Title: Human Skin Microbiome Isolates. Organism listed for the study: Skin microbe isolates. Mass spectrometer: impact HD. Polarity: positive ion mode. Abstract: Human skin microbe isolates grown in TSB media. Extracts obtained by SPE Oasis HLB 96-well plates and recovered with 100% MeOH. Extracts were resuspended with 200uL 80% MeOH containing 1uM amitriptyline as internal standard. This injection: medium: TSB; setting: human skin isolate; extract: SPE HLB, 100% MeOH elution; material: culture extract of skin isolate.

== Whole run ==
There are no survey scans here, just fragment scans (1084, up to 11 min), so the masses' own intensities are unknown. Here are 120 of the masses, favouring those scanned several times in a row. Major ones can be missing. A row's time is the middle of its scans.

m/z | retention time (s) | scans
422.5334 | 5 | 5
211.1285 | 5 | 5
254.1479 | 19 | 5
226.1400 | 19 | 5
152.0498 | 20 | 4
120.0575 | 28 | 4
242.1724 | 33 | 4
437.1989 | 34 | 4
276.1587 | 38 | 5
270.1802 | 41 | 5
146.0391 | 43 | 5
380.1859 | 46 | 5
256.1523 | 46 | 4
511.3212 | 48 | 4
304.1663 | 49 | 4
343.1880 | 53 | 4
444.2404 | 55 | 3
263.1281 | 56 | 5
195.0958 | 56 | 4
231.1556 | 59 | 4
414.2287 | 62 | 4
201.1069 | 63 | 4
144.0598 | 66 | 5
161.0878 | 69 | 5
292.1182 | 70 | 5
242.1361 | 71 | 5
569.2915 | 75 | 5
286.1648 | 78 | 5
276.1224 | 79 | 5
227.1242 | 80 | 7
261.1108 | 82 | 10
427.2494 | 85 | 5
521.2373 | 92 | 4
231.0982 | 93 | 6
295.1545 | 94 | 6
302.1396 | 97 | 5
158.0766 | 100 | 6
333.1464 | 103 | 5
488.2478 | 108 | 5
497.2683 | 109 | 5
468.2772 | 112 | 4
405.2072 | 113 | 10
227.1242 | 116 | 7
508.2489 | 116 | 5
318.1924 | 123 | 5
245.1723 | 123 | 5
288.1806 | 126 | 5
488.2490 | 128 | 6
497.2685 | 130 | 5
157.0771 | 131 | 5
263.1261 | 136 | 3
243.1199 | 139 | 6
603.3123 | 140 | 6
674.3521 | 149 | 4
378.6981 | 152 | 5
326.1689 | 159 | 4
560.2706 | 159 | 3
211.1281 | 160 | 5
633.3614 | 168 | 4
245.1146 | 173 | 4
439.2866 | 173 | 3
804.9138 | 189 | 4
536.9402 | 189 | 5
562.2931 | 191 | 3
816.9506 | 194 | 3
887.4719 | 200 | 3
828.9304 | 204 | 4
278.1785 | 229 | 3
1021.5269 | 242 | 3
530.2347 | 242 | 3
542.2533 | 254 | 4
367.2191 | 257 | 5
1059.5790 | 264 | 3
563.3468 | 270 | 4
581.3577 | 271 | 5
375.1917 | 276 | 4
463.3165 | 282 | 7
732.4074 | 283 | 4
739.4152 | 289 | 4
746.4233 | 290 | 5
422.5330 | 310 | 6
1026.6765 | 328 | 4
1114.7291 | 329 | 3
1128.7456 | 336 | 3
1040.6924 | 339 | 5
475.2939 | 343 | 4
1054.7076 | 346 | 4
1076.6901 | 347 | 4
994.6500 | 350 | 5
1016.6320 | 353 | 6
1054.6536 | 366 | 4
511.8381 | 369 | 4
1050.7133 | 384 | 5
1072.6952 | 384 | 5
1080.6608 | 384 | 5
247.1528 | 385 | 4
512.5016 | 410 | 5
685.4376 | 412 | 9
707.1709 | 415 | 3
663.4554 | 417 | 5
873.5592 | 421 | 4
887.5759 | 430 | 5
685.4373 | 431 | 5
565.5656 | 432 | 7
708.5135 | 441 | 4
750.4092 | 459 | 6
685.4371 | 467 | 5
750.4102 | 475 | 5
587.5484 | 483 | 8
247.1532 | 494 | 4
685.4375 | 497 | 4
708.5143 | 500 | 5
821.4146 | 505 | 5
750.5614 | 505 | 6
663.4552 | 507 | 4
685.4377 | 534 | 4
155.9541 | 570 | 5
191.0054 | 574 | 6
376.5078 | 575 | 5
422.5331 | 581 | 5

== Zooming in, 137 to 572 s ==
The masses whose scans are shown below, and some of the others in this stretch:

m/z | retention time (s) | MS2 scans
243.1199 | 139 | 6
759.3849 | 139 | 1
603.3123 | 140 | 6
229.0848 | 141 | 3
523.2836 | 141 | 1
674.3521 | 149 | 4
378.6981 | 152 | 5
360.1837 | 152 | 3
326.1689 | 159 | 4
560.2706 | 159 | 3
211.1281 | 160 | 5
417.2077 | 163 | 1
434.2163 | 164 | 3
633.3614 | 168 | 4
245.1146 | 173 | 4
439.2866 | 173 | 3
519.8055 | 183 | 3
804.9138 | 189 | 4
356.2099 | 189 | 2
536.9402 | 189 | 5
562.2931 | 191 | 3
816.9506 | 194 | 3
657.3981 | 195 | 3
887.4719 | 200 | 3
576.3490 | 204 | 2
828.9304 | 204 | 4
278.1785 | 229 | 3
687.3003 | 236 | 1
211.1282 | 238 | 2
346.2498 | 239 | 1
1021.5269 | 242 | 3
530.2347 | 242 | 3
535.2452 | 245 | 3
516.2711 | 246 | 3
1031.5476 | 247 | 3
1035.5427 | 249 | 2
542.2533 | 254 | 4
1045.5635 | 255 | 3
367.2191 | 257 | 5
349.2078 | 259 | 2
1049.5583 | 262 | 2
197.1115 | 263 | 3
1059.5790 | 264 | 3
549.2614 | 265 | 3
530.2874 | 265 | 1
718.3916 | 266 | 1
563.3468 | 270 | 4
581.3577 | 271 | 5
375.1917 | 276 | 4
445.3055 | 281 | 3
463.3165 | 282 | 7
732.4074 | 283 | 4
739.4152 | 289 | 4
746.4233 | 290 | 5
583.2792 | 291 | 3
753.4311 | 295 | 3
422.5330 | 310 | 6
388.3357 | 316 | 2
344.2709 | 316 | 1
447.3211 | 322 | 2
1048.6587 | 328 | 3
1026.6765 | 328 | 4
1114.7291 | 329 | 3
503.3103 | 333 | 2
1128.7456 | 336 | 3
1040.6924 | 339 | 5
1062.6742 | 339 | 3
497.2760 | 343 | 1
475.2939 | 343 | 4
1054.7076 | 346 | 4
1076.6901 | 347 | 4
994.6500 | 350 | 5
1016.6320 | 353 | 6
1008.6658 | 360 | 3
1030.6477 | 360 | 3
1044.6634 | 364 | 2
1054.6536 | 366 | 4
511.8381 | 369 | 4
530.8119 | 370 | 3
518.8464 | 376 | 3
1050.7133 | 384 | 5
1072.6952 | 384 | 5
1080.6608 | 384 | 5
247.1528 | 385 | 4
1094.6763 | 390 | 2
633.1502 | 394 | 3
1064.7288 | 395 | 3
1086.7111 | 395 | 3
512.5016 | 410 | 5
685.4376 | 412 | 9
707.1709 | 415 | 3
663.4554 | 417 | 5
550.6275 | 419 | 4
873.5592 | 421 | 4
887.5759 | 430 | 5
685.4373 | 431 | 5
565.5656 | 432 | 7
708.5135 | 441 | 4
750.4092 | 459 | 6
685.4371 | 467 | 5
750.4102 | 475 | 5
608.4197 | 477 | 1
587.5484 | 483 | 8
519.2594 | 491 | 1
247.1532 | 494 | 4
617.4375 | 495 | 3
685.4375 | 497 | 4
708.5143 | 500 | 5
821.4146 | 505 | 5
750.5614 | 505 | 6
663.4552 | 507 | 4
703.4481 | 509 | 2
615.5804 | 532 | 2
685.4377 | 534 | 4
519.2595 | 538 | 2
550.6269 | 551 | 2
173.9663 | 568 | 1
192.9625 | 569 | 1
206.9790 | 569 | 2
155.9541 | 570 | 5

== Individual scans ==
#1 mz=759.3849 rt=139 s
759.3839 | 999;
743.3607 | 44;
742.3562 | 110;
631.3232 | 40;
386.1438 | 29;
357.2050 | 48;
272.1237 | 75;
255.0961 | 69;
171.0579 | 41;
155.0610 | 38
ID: Mass differences fit NH3 to 742.3562.

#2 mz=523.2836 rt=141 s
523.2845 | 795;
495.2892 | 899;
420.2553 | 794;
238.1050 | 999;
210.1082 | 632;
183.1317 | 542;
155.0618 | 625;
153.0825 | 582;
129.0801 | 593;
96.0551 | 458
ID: Small ions: 96.0551 C4H6N3+.

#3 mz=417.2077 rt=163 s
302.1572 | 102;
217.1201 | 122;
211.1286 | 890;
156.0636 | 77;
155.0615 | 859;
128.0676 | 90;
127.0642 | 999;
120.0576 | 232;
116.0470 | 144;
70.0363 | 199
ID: No annotation.

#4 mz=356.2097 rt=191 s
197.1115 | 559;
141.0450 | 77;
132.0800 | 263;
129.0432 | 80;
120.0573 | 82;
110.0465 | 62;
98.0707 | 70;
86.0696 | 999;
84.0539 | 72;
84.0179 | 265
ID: Small ions: 141.0450 C9H5N2+, 98.0707 C4H8N3+.

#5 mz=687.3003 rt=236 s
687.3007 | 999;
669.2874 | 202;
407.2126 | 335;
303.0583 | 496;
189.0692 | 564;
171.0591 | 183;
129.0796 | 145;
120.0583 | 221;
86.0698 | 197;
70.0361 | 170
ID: Mass differences fit H2O to 669.2874. Ion formula probably C34H48NaO13+. This scan alone may not settle the call.

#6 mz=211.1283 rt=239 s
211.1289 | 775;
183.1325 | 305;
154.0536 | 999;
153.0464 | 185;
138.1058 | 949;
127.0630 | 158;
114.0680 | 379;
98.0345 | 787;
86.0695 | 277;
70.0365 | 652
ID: Mass differences fit CO to 183.1325. Small ions: 98.0345 C3H4N3O+.

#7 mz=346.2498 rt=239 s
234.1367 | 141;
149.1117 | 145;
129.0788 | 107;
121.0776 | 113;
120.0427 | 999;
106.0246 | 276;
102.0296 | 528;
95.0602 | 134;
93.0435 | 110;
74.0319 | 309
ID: Small ions: 95.0602 C5H7N2+.

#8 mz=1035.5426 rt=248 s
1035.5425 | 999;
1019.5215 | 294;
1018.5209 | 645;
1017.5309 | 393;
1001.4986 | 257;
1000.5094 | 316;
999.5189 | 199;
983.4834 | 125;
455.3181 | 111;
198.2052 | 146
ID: Mass differences fit H2O to 1017.5309, 2 H2O to 999.5189.

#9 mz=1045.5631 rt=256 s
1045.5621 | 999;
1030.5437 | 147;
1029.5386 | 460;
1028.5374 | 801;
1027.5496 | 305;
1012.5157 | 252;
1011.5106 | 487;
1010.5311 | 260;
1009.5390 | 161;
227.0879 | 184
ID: Mass differences fit H2O to 1027.5496, 2 H2O to 1009.5390.

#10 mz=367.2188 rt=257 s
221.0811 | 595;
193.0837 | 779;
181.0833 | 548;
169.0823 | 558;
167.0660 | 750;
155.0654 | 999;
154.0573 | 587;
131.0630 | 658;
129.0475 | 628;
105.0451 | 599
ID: Small ions: 105.0451 C6H5N2+.

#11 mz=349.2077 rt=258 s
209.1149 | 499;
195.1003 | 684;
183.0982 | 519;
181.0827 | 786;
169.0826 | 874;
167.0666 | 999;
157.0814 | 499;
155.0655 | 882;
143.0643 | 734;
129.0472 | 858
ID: No annotation.

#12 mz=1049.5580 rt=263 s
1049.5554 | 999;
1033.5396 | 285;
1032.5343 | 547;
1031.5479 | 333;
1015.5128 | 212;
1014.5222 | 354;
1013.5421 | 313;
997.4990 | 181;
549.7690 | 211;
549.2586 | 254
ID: Mass differences fit H2O to 1031.5479. Ion formula probably C54H73N12O10+.

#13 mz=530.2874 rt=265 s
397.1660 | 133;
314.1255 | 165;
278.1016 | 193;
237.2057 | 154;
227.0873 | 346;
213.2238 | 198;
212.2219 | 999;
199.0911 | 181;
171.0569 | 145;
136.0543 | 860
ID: Unknown.

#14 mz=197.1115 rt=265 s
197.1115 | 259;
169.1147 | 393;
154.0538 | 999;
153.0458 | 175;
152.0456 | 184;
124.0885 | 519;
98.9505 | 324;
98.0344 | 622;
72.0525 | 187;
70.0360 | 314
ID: No confident match or formula.

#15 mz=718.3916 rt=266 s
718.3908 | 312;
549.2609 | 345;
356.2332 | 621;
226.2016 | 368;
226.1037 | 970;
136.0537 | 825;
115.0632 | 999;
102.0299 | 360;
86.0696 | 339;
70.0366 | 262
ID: Unknown.

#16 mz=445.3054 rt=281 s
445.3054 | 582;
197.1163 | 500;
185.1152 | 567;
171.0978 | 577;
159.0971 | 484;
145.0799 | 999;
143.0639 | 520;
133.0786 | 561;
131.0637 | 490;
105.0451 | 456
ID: Small ions: 105.0451 C6H5N2+.

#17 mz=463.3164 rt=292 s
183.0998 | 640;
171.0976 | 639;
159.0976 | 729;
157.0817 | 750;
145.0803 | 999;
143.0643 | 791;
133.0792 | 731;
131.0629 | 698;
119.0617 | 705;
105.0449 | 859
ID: Small ions: 105.0449 C6H5N2+.

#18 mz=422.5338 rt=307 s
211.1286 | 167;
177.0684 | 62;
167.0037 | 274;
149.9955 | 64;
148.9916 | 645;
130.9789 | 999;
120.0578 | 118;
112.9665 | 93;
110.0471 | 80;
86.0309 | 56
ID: Likely inorganic or metal-containing ion. Confidence 0.80.

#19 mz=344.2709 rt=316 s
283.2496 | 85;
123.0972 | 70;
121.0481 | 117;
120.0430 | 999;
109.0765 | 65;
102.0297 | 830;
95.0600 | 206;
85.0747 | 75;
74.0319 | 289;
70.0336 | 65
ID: Small ions: 109.0765 C6H9N2+, 95.0600 C5H7N2+.

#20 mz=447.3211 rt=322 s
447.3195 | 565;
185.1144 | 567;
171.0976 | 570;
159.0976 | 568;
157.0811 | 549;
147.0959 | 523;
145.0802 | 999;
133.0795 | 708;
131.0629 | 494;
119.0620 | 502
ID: No annotation.

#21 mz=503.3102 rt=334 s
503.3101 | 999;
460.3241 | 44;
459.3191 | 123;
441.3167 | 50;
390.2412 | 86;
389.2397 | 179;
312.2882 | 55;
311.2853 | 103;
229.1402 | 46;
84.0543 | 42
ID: Mass differences fit CO2 to 459.3191. Formula candidates: C21H48N2O9P+, score 0.31.

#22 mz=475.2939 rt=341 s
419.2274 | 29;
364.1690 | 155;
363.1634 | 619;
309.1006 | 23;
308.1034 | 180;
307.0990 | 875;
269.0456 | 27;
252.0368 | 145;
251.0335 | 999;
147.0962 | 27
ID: Ion formula probably C26H35N8O+. This ion alone may not settle the call. Much of the strong signal is not assigned to this ion.

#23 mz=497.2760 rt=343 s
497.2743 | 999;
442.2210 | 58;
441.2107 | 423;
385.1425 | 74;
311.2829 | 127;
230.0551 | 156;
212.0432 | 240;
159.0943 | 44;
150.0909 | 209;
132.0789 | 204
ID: Ion formula probably C27H37N4O5+. This scan alone may not settle the call. Confidence 0.68.

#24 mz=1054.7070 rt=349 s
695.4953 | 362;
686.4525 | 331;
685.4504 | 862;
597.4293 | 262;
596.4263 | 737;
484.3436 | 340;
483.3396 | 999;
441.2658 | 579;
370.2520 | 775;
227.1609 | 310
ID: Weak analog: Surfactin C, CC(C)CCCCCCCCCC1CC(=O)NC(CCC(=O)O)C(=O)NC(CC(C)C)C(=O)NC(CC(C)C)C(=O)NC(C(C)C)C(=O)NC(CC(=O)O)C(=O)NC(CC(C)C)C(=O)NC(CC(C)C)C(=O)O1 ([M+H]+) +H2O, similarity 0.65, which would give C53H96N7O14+.

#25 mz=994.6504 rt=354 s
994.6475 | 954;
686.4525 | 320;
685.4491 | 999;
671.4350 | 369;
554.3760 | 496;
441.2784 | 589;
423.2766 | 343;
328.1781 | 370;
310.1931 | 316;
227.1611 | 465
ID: Not annotated.

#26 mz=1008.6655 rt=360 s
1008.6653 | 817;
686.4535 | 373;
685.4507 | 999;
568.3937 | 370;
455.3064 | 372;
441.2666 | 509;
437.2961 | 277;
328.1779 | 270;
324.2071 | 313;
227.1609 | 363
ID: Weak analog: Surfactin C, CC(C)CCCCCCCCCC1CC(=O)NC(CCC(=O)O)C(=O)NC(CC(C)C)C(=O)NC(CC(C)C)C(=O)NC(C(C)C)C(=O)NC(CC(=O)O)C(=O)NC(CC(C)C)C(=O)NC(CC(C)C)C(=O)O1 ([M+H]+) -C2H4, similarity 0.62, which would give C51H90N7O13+.

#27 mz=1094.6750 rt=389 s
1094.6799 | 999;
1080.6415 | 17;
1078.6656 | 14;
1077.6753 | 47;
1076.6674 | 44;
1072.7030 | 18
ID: Ion formula probably C58H92N7O13+. This scan alone may not settle the call. Confidence 0.69.
Possible structures for C58H91N7O13 [M+H]+ (probability):
0.11 CNCC(CC(c1c[nH]cn1)C1NC(=O)C2(CCCC2)C1CC1C(O)C(OC2OCC(O)C(O)C2O)C(C)(CO)C2CCC3(C)C(CC=C4C5CC(C)(CO)CCC5(C(=O)O)C(CO)C(Cc5cnc[nH]5)C43C)C12C)C(N)O
0.89 not listed

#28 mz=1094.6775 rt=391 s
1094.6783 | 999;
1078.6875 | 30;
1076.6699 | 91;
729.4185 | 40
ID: Ion formula probably C58H92N7O13+. This scan alone may not settle the call.

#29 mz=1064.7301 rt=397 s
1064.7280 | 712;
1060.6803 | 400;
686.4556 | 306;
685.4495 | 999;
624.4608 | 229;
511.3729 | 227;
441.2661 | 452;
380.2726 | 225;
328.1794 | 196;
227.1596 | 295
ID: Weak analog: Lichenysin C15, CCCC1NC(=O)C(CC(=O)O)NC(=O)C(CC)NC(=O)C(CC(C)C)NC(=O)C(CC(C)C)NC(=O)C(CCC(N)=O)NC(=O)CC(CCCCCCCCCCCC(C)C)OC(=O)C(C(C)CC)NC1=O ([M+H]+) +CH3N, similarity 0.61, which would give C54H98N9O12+.

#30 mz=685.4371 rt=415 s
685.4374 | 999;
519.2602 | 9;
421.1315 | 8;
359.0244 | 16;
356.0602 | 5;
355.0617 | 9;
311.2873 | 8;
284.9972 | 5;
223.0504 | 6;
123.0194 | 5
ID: Composition C42H63NaO4P+; not identified further. This ion alone may not settle the call.

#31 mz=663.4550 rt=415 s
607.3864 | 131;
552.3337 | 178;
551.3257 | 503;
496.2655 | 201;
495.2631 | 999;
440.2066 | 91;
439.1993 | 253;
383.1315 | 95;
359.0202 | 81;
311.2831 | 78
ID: Composition C42H64O4P+; not identified further. This scan alone may not settle the call.

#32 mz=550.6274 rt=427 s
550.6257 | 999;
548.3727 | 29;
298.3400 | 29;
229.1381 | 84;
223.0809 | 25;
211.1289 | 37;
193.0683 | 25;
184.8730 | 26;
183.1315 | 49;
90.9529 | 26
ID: Likely inorganic or metal-containing ion. This scan alone may not settle the call. Confidence 0.78.

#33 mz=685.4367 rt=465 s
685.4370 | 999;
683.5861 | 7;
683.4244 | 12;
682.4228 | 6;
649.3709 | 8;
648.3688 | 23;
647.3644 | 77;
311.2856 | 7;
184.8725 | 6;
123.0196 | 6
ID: Ion formula probably C42H63NaO4P+. This ion alone may not settle the call.

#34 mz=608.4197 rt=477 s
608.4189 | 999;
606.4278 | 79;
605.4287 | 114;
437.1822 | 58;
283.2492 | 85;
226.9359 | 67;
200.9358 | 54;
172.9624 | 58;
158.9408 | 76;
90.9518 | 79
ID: Ion formula probably C31H64NO6P2+. This scan alone may not settle the call.

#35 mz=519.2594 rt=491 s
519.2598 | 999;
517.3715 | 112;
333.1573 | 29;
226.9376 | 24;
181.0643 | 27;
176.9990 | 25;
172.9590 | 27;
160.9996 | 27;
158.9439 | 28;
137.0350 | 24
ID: Ion formula probably C27H34F3N4O3+. This scan alone may not settle the call.

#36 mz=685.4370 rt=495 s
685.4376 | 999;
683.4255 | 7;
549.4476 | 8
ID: Composition C42H63NaO4P+; not identified further. This ion alone may not settle the call.

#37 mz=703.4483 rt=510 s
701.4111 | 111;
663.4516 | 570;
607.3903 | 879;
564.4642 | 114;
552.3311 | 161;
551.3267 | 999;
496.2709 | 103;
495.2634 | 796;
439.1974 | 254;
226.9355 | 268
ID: Ion formula probably C42H65NaO5P+. Confidence 0.87.

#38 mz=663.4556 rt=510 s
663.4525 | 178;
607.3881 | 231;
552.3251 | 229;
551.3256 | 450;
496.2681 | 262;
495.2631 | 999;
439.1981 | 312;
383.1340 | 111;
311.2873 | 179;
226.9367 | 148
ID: Composition C42H64O4P+; not identified further. This scan alone may not settle the call.

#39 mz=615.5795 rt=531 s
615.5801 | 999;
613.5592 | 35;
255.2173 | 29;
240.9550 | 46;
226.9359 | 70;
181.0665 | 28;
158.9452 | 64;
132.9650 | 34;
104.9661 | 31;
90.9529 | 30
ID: Likely inorganic or metal-containing ion. Confidence 0.65.

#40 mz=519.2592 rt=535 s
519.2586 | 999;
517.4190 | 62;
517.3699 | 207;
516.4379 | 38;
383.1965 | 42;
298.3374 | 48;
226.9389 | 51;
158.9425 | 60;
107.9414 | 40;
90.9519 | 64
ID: Ion formula probably C27H34F3N4O3+. This scan alone may not settle the call.

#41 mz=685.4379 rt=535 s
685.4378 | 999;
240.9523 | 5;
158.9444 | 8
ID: Ion formula probably C42H63NaO4P+. This ion alone may not settle the call.

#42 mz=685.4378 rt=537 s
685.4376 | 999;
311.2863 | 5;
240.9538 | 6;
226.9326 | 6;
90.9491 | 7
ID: Ion formula probably C42H63NaO4P+. This ion alone may not settle the call.

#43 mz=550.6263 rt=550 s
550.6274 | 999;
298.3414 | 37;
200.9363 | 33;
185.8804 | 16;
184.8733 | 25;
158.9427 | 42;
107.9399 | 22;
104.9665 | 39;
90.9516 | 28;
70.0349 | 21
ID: Likely inorganic or metal-containing ion. Confidence 0.80.

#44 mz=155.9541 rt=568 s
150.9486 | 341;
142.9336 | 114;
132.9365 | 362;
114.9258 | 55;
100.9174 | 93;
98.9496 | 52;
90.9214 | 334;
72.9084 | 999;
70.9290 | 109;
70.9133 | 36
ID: Likely inorganic or metal-containing ion. Confidence 0.80.

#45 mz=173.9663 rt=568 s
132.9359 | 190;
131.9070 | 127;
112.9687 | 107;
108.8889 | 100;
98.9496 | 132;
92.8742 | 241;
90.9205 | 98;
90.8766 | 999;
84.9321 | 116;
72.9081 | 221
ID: Likely inorganic or metal-containing ion. Confidence 0.80.

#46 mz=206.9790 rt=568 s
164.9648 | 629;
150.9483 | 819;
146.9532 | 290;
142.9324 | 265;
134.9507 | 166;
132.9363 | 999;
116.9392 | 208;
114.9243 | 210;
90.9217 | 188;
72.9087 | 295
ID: Likely inorganic or metal-containing ion. Confidence 0.80.

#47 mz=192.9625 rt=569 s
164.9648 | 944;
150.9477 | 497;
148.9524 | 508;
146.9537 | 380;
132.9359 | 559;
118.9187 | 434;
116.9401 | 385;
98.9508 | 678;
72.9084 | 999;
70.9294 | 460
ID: Likely inorganic or metal-containing ion. Confidence 0.80.

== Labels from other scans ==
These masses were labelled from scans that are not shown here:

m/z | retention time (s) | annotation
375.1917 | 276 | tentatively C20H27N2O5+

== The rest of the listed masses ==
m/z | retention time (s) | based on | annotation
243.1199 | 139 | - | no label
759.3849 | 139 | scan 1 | no label
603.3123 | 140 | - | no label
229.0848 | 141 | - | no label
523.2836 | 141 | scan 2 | no label
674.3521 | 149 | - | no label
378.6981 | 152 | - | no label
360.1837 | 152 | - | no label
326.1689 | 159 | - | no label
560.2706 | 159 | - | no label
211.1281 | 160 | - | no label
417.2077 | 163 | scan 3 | no label
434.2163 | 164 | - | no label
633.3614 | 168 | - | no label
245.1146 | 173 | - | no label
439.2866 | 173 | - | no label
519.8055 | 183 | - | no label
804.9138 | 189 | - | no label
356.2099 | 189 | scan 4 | no label
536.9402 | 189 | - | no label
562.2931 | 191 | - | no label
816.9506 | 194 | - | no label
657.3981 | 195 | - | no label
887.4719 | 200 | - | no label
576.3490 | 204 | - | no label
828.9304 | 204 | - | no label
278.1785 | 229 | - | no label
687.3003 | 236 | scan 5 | tentatively C34H48NaO13+
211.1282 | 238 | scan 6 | no label
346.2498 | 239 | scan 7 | no label
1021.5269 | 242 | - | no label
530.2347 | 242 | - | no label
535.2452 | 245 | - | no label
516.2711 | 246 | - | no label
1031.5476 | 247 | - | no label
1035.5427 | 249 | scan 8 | no label
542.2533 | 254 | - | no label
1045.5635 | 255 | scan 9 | no label
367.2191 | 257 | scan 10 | no label
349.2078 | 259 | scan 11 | no label
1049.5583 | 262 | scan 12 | tentatively C54H73N12O10+
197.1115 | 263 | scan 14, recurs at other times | no label (perhaps background, or a peak's tail)
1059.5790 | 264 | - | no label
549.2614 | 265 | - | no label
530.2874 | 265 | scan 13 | no label
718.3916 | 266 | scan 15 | no label
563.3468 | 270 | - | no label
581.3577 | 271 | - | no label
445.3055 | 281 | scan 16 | no label
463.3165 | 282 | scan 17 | no label
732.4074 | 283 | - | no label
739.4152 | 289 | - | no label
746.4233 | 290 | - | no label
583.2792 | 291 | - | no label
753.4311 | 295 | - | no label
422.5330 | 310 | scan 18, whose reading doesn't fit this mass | no label
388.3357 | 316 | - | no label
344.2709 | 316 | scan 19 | no label
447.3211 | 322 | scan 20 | no label
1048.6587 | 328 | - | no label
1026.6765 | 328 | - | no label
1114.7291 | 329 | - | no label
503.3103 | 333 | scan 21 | no label
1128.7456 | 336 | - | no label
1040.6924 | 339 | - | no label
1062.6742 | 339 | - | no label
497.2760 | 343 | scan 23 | tentatively C27H37N4O5+
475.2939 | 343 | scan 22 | tentatively C26H35N8O+ (the spectrum may be mixed)
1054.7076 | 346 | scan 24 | no label
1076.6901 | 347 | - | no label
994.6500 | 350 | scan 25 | no label
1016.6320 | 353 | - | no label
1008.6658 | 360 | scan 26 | no label
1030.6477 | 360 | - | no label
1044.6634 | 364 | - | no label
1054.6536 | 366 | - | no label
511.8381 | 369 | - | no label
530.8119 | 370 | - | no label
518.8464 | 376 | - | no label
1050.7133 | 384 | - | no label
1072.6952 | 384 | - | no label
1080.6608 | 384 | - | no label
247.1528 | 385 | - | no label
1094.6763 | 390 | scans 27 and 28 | tentatively C58H92N7O13+
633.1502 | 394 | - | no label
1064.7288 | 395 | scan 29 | no label
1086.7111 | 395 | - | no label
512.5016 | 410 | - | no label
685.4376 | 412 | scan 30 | probably C42H63NaO4P+
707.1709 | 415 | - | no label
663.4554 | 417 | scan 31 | probably C42H64O4P+
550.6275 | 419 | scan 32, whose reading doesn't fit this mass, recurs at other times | no label (perhaps background, or a peak's tail)
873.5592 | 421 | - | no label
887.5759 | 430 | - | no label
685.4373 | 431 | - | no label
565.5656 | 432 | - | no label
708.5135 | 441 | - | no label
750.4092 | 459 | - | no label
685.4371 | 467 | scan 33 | tentatively C42H63NaO4P+
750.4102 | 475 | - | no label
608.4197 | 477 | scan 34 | tentatively C31H64NO6P2+
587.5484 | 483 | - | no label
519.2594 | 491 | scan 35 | tentatively C27H34F3N4O3+
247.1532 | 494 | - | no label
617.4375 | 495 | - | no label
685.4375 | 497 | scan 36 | probably C42H63NaO4P+
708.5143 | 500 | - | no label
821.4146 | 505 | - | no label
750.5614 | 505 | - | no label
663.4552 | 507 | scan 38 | probably C42H64O4P+
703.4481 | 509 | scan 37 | tentatively C42H65NaO5P+
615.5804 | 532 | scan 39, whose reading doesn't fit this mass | no label
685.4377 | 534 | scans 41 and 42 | tentatively C42H63NaO4P+
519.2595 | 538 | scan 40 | tentatively C27H34F3N4O3+
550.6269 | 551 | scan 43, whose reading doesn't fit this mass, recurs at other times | no label (perhaps background, or a peak's tail)
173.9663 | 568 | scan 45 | probably an inorganic or metal-containing ion
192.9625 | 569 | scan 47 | probably an inorganic or metal-containing ion
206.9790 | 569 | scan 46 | probably an inorganic or metal-containing ion
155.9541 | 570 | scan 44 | probably an inorganic or metal-containing ion